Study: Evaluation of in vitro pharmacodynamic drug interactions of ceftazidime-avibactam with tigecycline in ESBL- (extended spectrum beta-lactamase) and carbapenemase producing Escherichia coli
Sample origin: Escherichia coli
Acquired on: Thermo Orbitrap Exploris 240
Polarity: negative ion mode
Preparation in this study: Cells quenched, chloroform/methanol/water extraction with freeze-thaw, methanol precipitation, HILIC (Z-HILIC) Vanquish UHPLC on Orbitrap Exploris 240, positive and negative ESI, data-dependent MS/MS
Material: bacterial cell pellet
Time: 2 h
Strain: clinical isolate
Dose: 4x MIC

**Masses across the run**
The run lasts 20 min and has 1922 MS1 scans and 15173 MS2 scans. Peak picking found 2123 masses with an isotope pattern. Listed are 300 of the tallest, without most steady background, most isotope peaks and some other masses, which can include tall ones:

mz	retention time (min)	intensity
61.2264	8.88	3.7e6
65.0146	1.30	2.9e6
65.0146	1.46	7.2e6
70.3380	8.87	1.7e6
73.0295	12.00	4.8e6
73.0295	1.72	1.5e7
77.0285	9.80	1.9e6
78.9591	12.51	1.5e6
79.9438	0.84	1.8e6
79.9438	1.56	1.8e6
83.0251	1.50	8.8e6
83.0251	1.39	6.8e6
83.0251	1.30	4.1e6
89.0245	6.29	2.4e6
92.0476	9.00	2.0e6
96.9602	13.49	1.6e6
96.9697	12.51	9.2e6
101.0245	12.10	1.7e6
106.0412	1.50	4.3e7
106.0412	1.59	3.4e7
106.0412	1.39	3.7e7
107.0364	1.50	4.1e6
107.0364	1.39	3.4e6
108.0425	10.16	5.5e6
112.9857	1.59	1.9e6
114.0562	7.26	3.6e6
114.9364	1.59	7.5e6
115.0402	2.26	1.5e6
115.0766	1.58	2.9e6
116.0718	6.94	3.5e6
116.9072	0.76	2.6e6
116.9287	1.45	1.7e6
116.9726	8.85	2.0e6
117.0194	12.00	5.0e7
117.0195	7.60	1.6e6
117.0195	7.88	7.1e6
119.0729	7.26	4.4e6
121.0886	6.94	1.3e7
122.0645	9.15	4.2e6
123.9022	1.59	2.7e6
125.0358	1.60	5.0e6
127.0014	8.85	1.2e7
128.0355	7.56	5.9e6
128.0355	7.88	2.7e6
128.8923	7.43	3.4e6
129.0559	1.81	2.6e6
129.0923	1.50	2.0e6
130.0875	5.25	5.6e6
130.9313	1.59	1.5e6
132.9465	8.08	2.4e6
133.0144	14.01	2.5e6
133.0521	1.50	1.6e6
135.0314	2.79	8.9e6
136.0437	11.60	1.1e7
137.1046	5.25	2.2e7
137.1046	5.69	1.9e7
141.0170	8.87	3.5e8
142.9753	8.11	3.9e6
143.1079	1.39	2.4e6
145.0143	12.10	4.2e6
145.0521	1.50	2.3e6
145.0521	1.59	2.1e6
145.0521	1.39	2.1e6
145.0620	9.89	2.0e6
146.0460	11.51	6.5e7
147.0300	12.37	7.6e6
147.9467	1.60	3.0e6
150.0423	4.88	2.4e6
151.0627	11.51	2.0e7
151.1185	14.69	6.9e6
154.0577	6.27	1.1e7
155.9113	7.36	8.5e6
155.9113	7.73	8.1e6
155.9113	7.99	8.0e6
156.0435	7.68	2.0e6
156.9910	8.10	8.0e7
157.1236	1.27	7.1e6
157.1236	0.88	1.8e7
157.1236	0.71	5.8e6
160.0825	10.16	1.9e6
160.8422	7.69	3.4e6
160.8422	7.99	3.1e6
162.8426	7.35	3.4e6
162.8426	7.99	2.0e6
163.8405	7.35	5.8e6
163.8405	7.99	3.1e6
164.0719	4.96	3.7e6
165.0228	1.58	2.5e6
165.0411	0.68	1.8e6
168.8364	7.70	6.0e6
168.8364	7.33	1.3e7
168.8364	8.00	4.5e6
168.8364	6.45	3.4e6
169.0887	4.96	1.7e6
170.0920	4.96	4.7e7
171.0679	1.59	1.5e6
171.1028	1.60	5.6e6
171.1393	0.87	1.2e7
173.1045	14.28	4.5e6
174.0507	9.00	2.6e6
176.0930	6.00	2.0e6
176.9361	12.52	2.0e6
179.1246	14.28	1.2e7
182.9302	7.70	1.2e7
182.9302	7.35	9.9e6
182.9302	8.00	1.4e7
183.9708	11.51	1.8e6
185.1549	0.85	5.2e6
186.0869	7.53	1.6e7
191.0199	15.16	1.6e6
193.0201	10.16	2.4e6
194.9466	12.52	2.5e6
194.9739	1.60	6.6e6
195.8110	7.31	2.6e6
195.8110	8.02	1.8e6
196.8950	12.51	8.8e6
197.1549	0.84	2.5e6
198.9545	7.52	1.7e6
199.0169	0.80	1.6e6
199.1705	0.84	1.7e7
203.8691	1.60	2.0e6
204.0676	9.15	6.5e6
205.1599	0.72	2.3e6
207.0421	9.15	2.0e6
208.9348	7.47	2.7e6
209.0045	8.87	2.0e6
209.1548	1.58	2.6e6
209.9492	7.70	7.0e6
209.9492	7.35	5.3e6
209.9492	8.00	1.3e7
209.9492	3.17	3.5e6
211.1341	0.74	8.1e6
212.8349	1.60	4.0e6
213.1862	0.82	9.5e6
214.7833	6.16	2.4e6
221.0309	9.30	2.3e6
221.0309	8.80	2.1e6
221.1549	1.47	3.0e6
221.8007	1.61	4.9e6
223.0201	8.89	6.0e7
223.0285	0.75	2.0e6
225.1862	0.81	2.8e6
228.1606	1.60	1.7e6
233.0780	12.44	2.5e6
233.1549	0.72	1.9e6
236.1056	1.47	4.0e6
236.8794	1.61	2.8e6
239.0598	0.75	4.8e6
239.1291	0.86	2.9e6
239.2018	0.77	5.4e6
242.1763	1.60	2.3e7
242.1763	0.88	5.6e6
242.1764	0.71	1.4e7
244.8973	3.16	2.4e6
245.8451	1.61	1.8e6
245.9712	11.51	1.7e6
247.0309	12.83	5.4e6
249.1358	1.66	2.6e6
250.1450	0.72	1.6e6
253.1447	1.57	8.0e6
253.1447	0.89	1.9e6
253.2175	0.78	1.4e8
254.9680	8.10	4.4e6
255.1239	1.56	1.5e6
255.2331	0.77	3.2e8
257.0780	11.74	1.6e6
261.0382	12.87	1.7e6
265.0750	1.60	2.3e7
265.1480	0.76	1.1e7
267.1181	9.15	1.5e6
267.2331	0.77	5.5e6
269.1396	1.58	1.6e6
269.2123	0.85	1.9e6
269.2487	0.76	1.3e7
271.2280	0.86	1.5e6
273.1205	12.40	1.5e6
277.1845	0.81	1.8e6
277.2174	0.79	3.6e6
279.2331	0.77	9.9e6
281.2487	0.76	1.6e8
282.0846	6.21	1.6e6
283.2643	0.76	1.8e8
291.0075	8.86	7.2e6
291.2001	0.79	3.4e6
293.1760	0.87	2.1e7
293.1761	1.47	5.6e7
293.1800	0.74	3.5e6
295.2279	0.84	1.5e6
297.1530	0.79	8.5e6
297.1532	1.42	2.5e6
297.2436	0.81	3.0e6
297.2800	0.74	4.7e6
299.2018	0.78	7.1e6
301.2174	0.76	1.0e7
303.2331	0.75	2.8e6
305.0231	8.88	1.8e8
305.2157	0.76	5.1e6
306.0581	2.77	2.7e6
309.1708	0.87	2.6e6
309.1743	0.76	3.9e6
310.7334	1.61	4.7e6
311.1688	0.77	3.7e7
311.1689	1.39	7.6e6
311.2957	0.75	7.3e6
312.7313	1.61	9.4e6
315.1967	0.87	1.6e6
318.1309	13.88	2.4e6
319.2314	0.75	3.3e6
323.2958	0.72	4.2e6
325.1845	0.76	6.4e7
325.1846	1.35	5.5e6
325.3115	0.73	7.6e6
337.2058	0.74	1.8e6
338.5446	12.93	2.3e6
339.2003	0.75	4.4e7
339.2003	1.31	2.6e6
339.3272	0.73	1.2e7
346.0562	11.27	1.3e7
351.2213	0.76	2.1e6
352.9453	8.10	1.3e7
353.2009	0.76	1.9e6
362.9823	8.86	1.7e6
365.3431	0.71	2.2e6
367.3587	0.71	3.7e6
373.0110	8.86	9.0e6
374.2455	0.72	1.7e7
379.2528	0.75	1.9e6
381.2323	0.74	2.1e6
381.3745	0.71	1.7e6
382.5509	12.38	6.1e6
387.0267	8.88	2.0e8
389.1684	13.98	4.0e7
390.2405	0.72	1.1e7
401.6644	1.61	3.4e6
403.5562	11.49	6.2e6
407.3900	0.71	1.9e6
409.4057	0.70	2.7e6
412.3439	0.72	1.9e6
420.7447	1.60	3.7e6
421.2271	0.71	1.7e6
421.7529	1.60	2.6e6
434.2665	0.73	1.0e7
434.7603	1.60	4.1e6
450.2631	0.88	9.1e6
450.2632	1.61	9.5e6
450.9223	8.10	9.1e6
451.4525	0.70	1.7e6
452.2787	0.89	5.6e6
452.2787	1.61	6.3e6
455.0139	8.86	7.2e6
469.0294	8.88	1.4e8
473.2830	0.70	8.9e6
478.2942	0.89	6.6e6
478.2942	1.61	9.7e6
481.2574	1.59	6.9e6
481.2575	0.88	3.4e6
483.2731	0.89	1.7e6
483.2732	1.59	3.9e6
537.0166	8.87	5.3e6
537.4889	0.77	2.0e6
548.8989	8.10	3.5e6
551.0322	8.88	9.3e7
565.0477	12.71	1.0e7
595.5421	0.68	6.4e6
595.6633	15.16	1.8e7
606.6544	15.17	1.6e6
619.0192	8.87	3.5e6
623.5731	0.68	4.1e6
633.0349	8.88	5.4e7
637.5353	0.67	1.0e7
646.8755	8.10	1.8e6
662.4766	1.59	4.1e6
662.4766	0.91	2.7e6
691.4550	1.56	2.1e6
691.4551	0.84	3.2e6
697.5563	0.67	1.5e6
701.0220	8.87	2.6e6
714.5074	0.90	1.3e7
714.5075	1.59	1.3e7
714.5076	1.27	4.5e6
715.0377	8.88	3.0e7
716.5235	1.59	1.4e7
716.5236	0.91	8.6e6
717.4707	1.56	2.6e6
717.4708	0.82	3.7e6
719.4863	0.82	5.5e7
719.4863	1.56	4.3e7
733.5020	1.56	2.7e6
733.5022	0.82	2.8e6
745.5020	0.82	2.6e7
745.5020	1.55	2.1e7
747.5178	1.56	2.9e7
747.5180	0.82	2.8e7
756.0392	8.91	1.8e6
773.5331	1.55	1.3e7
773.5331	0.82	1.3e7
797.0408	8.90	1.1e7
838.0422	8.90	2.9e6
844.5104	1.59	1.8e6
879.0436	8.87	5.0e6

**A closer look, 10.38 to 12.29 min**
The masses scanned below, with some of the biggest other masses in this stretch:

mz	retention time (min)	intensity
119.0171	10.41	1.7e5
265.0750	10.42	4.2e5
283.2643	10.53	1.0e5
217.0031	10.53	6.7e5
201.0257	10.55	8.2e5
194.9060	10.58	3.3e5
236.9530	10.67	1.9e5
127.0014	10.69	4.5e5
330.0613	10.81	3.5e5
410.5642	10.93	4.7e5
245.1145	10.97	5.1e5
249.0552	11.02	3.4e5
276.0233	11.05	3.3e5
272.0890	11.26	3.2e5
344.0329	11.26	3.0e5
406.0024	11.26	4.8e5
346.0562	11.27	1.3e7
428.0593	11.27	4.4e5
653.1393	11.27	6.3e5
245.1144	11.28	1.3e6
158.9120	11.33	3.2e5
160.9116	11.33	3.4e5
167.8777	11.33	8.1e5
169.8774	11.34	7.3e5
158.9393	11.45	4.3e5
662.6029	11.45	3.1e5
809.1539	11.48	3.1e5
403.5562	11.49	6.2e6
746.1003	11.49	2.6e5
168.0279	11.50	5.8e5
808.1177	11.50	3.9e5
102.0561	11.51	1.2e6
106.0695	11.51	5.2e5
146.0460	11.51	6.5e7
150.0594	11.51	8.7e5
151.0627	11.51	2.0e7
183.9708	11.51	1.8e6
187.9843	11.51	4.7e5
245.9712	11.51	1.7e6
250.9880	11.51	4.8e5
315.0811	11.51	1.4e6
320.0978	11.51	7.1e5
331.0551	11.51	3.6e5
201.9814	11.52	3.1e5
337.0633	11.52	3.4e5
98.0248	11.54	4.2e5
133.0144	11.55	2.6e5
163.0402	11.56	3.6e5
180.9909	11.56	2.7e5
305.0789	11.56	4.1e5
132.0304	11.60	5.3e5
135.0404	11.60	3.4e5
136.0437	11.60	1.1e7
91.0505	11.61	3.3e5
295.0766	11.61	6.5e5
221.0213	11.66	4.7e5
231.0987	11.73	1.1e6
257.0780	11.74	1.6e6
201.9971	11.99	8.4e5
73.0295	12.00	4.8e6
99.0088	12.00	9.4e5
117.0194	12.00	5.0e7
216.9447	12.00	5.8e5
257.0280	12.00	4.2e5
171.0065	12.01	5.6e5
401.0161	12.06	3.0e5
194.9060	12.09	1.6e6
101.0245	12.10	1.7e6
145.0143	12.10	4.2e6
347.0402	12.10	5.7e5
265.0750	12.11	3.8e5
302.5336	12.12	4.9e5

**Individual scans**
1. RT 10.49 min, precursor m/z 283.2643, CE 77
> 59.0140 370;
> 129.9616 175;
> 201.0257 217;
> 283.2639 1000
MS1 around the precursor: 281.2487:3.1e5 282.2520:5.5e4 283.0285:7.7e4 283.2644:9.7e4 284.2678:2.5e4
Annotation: Likely formula C18H36O2 ([M-H]-, ion C18H35O2-). The spectrum may be mixed.

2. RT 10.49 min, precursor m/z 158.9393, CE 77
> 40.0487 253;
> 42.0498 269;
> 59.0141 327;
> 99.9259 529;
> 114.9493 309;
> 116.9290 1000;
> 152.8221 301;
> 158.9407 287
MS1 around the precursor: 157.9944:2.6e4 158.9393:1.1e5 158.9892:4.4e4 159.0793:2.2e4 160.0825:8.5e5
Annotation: Reads as inorganic or metal-containing ion.

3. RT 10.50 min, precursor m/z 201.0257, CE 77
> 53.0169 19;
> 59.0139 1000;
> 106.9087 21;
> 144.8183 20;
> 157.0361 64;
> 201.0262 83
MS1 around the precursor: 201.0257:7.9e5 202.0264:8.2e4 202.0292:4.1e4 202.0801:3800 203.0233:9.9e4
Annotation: Candidate ion formulas, none certain: C5H13O4S2- 0.11. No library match.

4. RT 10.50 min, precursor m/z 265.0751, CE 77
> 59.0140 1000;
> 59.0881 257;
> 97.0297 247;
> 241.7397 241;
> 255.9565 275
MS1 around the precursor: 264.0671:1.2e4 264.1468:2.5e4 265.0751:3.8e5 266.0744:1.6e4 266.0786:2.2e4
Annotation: Ion formula probably C10H17O6S-. A better scan would help confirm this.
Assigned peaks:
  97.0297: C5H5O2-
  59.0140: C2H3O2-

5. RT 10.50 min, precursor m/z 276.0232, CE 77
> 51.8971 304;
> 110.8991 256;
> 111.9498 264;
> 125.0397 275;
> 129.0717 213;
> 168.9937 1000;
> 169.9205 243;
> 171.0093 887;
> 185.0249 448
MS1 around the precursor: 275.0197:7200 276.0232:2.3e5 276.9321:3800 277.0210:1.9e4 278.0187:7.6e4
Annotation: Candidate ion formulas, none certain: C14H8ClFNO2- 0.53. If right, neutral C14H9ClFNO2, [M-H]-. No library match.

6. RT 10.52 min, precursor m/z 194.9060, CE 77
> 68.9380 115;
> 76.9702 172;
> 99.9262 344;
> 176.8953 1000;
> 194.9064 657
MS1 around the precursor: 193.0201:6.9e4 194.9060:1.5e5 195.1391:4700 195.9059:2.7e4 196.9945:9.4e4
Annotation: Reads as inorganic or metal-containing ion.

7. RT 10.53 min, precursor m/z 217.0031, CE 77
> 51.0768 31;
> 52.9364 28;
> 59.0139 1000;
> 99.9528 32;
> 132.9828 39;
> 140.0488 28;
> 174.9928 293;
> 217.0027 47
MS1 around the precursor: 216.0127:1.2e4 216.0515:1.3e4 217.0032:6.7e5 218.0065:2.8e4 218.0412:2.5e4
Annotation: Precursor loses C2H2O to 174.9928. Candidate ion formulas, none certain: C4H11O6P2- 0.42. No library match.

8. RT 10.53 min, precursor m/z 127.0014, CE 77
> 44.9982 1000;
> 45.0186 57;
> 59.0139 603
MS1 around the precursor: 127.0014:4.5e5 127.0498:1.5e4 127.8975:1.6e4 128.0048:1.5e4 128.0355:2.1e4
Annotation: Probably not a sample metabolite as such: salt cluster ion, C3H4O4Na-.

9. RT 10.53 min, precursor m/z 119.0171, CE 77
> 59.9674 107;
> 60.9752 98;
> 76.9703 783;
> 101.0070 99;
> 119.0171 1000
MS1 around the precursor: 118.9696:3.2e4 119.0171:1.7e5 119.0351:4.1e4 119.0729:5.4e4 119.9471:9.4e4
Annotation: Ion formula probably C4H7O2S-.
Assigned peaks:
  119.0171: C4H7O2S- (precursor)
  101.0070: C4H5OS- loss of H2O
  76.9703: CHO2S- loss of C3H6
  60.9752: CHOS- loss of C3H6O

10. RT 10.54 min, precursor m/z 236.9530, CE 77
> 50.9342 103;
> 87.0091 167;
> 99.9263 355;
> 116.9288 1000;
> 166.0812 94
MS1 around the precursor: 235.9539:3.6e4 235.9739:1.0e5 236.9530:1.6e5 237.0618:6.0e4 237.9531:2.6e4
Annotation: Reads as inorganic or metal-containing ion. A better scan would help confirm this.

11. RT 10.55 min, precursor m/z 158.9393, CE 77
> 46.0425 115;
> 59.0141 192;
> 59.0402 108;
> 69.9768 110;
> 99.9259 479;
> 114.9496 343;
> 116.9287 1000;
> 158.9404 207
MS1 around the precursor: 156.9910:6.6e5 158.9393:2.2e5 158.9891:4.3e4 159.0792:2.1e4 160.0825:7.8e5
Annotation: Reads as inorganic or metal-containing ion.

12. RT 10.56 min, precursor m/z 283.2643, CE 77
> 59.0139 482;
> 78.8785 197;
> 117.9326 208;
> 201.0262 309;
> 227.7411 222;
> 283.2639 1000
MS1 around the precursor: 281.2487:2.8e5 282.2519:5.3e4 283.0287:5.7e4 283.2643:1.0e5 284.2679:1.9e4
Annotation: Likely formula C18H36O2 ([M-H]-, ion C18H35O2-).

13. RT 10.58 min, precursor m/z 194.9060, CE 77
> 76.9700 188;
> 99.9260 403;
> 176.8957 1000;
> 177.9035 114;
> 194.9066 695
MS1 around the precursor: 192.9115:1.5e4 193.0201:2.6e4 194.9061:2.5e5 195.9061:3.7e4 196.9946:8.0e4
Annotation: Reads as inorganic or metal-containing ion.

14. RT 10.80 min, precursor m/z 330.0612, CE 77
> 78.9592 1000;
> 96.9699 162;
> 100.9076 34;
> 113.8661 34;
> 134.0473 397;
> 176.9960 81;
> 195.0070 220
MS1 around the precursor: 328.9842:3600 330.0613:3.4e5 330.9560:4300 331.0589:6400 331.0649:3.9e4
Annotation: Neutral formula C10H14N5O6P ([M-H]-); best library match Deoxyadenosine monophosphate, SMILES Nc1ncnc2c1ncn2C1CC(O)C(COP(=O)(O)O)O1.
Assigned peaks:
  176.9960: C5H6O5P-
  134.0473: C5H4N5- deprotonated adenine
  96.9699: H2O4P- dihydrogen phosphate
  78.9592: O3P- metaphosphate

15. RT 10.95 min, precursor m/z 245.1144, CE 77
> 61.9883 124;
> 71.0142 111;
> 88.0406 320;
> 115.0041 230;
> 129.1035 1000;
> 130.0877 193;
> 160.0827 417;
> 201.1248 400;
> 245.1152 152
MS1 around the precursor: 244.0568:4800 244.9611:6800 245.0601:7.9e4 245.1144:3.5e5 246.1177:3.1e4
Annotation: The ion is C10H17N2O5-.
Assigned peaks:
  245.1152: C10H17N2O5- (precursor)
  201.1248: C9H17N2O3- loss of CO2
  130.0877: C6H12NO2-
  129.1035: C6H13N2O-
  115.0041: C4H3O4-
  88.0406: C3H6NO2-
  71.0142: C3H3O2-

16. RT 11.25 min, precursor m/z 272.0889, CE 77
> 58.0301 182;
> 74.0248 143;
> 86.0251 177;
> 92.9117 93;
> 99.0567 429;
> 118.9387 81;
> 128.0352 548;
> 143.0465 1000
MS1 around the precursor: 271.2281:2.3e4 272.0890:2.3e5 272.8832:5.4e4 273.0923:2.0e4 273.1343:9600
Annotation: The ion is C10H14N3O6-.
Assigned peaks:
  143.0465: C5H7N2O3-
  128.0352: C5H6NO3-
  99.0567: C4H7N2O-
  86.0251: C3H4NO2-
  74.0248: C2H4NO2-
  58.0301: C2H4NO-

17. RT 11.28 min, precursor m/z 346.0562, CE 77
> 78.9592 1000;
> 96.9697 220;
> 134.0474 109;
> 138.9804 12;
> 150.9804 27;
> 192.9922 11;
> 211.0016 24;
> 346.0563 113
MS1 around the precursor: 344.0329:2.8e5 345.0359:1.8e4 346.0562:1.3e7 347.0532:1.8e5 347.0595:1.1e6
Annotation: [M-H]-, C10H14N5O7P, Nc1ncnc2c1ncn2C1OC(COP(=O)(O)O)C(O)C1O, adenosine 5'-monophosphate [level 2] Ambiguous: 3'-AMP (Nc1ncnc2c1ncn2C1OC(CO)C(OP(=O)(O)O)C1O) fits too.
Assigned peaks:
  346.0563: C10H13N5O7P- (precursor)
  211.0016: C5H8O7P-
  150.9804: C3H4O5P-
  138.9804: C2H4O5P-
  134.0474: C5H4N5-
  96.9697: H2O4P-
  78.9592: O3P-

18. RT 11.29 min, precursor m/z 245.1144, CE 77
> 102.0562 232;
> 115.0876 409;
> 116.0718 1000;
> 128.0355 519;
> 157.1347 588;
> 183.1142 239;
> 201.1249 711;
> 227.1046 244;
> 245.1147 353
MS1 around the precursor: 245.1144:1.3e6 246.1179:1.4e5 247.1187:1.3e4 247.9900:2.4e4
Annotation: [M-H]- of Val-Glu (C10H18N2O5); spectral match. CC(C)C(N)C(=O)NC(CCC(=O)O)C(=O)O.
Assigned peaks:
  245.1147: C10H17N2O5- (precursor)
  227.1046: C10H15N2O4- loss of H2O
  201.1249: C9H17N2O3- loss of CO2
  183.1142: C9H15N2O2- loss of CH2O3
  157.1347: C8H17N2O- loss of C2O4
  128.0355: C5H6NO3-
  116.0718: C5H10NO2-
  115.0876: C5H11N2O- (piece *NC(=O)C(N)C(C)C)
  102.0562: C4H8NO2-

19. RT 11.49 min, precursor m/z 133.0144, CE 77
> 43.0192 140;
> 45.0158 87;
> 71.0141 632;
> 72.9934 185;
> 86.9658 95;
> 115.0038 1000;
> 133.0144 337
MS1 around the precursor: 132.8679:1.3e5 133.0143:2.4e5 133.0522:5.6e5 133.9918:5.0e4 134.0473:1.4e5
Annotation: The ion is C4H5O5-.
Assigned peaks:
  133.0144: C4H5O5- (precursor)
  115.0038: C4H3O4- loss of H2O
  72.9934: C2HO3- loss of C2H4O2
  71.0141: C3H3O2- loss of CH2O3
  43.0192: C2H3O- loss of C2H2O4

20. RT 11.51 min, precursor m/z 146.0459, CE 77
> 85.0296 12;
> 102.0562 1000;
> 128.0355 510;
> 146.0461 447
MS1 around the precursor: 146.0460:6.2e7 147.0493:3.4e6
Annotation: The ion is C5H8NO4-. Class: Carboxylic acids and derivatives. May be an in-source fragment.
Assigned peaks:
  146.0461: C5H8NO4- (precursor)
  128.0355: C5H6NO3- loss of H2O
  102.0562: C4H8NO2- loss of CO2

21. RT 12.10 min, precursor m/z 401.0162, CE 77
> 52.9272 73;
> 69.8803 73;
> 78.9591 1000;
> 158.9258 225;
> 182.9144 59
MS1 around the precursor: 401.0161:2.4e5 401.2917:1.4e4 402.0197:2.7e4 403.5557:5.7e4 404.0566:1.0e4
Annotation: Likely TDP, Cc1cn(C2CC(O)C(COP(=O)(O)OP(=O)(O)O)O2)c(=O)[nH]c1=O or a close isomer (C10H16N2O11P2, [M-H]-).
Assigned peaks:
  78.9591: O3P-
Ranked candidates for C10H16N2O11P2 [M-H]-:
  TDP, Cc1cn(C2CC(O)C(COP(=O)(O)OP(=O)(O)O)O2)c(=O)[nH]c1=O: 0.48
  Cc1cn(C2CC(OP(=O)(O)OP(=O)(O)O)C(CO)O2)c(=O)[nH]c1=O: 0.19
  Thymidine-3',5'-diphosphate, Cc1cn(C2CC(OP(=O)(O)O)C(COP(=O)(O)O)O2)c(=O)[nH]c1=O: 0.18
  something else: 0.15

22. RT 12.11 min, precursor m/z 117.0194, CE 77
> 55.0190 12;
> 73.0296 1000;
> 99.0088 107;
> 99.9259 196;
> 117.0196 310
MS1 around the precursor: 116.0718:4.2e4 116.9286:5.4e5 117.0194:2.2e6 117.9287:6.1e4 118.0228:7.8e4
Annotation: [M-H]- of C4H6O4; best candidate, uncertain: Succinic acid, O=C(O)CCC(=O)O.
Assigned peaks:
  117.0196: C4H5O4- (precursor)
  99.0088: C4H3O3- loss of H2O
  73.0296: C3H5O2- loss of CO2
Ranked candidates for C4H6O4 [M-H]-:
  Succinic acid, O=C(O)CCC(=O)O: 0.60
  something else: 0.40

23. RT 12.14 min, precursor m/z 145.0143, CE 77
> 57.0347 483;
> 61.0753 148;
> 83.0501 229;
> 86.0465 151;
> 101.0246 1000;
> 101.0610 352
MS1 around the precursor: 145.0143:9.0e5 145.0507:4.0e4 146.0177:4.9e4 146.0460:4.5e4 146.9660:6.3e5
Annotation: [M-H]- of C5H6O5; best candidate, uncertain: Alpha-ketoglutaric acid, O=C(O)CCC(=O)C(=O)O.
Assigned peaks:
  101.0246: C4H5O3- loss of CO2
  57.0347: C3H5O- loss of C2O4
Ranked candidates for C5H6O5 [M-H]-:
  Alpha-ketoglutaric acid, O=C(O)CCC(=O)C(=O)O: 0.65
  Acetonedicarboxylic acid, O=C(O)CC(=O)CC(=O)O: 0.09
  something else: 0.26

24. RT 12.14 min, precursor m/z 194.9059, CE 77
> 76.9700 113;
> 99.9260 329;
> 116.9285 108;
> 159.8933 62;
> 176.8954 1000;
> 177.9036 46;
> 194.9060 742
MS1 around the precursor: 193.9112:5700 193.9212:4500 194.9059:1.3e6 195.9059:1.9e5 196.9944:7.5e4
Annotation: Reads as inorganic or metal-containing ion.

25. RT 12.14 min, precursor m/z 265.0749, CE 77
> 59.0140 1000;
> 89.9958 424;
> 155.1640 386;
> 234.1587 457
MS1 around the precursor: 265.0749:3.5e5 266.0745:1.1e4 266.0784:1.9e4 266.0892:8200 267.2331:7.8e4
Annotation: Likely formula C10H18O6S ([M-H]-, ion C10H17O6S-). A better scan would help confirm this.
Assigned peaks:
  59.0140: C2H3O2-

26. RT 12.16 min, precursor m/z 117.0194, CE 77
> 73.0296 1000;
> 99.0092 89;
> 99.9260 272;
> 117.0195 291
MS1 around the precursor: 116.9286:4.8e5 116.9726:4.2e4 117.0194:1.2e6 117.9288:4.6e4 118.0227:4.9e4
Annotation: [M-H]- of C4H6O4; best candidate, uncertain: Succinic acid, O=C(O)CCC(=O)O.
Assigned peaks:
  117.0195: C4H5O4- (precursor)
  99.0092: C4H3O3- loss of H2O
  73.0296: C3H5O2- loss of CO2
Ranked candidates for C4H6O4 [M-H]-:
  Succinic acid, O=C(O)CCC(=O)O: 0.60
  something else: 0.40

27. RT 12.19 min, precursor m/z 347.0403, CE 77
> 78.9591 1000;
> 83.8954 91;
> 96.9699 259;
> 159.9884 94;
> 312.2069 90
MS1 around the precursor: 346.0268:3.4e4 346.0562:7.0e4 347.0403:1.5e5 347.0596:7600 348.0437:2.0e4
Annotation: Tentatively Inosine-5'-monophosphate, O=c1nc[nH]c2c1ncn2C1OC(COP(=O)(O)O)C(O)C1O or a related isomer (C10H13N4O8P, [M-H]-).
Assigned peaks:
  96.9699: H2O4P-
  78.9591: O3P-
Ranked candidates for C10H13N4O8P [M-H]-:
  Inosine-5'-monophosphate, O=c1nc[nH]c2c1ncn2C1OC(COP(=O)(O)O)C(O)C1O: 0.48
  Inosine 2'-phosphate, O=c1nc[nH]c2c1ncn2C1OC(CO)C(O)C1OP(=O)(O)O: 0.06
  O=c1[nH]c(=O)c2ncn(C3CC(O)C(COP(=O)(O)O)O3)c2[nH]1: 0.04
  something else: 0.42

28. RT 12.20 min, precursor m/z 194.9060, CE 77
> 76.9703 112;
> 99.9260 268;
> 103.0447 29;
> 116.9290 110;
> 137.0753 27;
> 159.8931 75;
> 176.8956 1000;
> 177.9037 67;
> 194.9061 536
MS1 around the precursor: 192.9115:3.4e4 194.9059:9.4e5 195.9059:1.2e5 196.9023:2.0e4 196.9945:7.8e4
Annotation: Reads as inorganic or metal-containing ion.

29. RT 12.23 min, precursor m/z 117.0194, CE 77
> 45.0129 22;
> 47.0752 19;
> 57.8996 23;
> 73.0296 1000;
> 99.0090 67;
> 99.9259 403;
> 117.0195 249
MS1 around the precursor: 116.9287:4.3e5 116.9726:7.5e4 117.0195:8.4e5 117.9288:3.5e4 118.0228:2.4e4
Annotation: [M-H]- of C4H6O4; best candidate, uncertain: Succinic acid, O=C(O)CCC(=O)O.
Assigned peaks:
  117.0195: C4H5O4- (precursor)
  99.0090: C4H3O3- loss of H2O
  73.0296: C3H5O2- loss of CO2
Ranked candidates for C4H6O4 [M-H]-:
  Succinic acid, O=C(O)CCC(=O)O: 0.60
  something else: 0.40

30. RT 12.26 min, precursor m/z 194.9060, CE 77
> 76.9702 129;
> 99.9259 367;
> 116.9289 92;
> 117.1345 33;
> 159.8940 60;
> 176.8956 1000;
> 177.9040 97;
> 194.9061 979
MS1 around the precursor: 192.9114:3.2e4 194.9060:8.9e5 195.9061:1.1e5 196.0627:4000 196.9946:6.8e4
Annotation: Reads as inorganic or metal-containing ion.

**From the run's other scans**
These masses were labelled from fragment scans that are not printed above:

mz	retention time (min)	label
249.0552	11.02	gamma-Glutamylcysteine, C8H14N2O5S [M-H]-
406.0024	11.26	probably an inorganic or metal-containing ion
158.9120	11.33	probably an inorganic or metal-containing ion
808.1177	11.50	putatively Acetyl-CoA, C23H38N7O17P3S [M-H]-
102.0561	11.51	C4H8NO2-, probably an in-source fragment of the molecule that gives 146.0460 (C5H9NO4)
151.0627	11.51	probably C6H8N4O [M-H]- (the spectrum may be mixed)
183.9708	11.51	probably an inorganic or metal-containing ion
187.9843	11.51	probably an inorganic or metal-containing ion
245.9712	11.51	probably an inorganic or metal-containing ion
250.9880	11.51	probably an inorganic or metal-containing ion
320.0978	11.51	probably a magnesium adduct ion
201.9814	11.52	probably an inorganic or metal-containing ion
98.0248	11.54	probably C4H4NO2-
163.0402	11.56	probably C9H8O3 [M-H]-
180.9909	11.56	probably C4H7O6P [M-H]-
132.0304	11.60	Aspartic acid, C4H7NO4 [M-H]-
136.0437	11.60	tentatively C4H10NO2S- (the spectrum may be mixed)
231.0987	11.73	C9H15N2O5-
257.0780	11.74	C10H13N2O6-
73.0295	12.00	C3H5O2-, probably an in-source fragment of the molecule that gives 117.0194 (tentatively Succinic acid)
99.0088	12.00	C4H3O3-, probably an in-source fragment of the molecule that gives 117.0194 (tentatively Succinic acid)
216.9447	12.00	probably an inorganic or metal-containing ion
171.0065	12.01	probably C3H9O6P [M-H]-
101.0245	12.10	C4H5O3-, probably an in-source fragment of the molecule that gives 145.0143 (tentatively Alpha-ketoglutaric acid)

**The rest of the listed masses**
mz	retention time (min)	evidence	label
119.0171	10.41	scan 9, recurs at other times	tentatively C4H7O2S- (perhaps background, or a peak's tail)
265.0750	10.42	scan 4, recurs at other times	tentatively C10H17O6S- (perhaps background, or a peak's tail)
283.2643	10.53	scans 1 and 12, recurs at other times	probably C18H36O2 [M-H]- (the spectrum may be mixed) (perhaps background, or a peak's tail)
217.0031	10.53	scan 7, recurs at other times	unlabelled (perhaps background, or a peak's tail)
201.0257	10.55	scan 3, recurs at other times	unlabelled (perhaps background, or a peak's tail)
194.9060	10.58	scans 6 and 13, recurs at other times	probably an inorganic or metal-containing ion (perhaps background, or a peak's tail)
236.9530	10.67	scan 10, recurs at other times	probably an inorganic or metal-containing ion (perhaps background, or a peak's tail)
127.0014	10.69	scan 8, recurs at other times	probably a salt cluster ion (perhaps background, or a peak's tail)
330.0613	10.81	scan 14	putatively Deoxyadenosine monophosphate, C10H14N5O6P [M-H]-
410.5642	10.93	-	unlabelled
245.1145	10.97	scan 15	C10H17N2O5-
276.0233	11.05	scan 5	unlabelled
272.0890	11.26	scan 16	C10H14N3O6-
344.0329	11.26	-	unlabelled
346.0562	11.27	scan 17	putatively adenosine 5'-monophosphate or an isomer, C10H14N5O7P [M-H]-
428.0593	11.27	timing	probably [M-H+CH3COONa]- of the molecule that gives 346.0562 (putatively adenosine 5'-monophosphate or an isomer)
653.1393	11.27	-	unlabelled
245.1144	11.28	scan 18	putatively Val-Glu, C10H18N2O5 [M-H]-
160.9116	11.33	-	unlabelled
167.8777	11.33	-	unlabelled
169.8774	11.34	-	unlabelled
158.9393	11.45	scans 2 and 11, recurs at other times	probably an inorganic or metal-containing ion (perhaps background, or a peak's tail)
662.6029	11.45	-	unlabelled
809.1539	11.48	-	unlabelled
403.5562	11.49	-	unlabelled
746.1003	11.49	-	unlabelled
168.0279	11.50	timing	probably [M+Na-2H]- of the molecule that gives 146.0460 (C5H9NO4)
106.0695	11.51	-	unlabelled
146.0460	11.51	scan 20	C5H8NO4-, which with 168.0279, 315.0811 and 102.0561 fits [M-H]- of C5H9NO4
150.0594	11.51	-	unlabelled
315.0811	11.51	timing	probably [2M+Na-2H]- of the molecule that gives 146.0460 (C5H9NO4)
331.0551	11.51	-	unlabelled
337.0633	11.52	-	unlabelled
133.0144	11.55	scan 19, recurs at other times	C4H5O5- (perhaps background, or a peak's tail)
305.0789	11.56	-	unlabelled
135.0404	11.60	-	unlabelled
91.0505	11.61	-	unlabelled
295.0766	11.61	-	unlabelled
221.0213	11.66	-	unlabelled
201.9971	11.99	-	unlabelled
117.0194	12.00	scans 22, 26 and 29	tentatively Succinic acid, C4H6O4 [M-H]-
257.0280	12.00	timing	probably [2M+Na-2H]- of the molecule that gives 117.0194 (tentatively Succinic acid)
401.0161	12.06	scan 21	likely TDP or an isomer, C10H16N2O11P2 [M-H]-
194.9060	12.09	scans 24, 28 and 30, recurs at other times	probably an inorganic or metal-containing ion (perhaps background, or a peak's tail)
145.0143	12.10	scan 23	tentatively Alpha-ketoglutaric acid, C5H6O5 [M-H]-
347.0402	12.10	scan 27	tentatively Inosine-5'-monophosphate or an isomer, C10H13N4O8P [M-H]-
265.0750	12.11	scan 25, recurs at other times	probably C10H18O6S [M-H]- (perhaps background, or a peak's tail)
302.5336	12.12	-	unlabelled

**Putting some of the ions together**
- At 11.27 min, 2 masses probably come from one molecule, putatively adenosine 5'-monophosphate or an isomer (C10H14N5O7P): 346.0562 [M-H]- and 428.0593 [M-H+CH3COONa]-.
- At 11.51 min, 4 masses probably come from one molecule, C5H9NO4: 146.0460 [M-H]-, 168.0279 [M+Na-2H]-, 315.0811 [2M+Na-2H]- and 102.0561 fragment.
- At 12.00 min, 4 masses probably come from one molecule, tentatively Succinic acid (C4H6O4): 117.0194 [M-H]-, 257.0280 [2M+Na-2H]-, 73.0295 fragment and 99.0088 fragment.
- At 12.10 min, 2 masses probably come from one molecule, tentatively Alpha-ketoglutaric acid (C5H6O5): 145.0143 [M-H]- and 101.0245 fragment.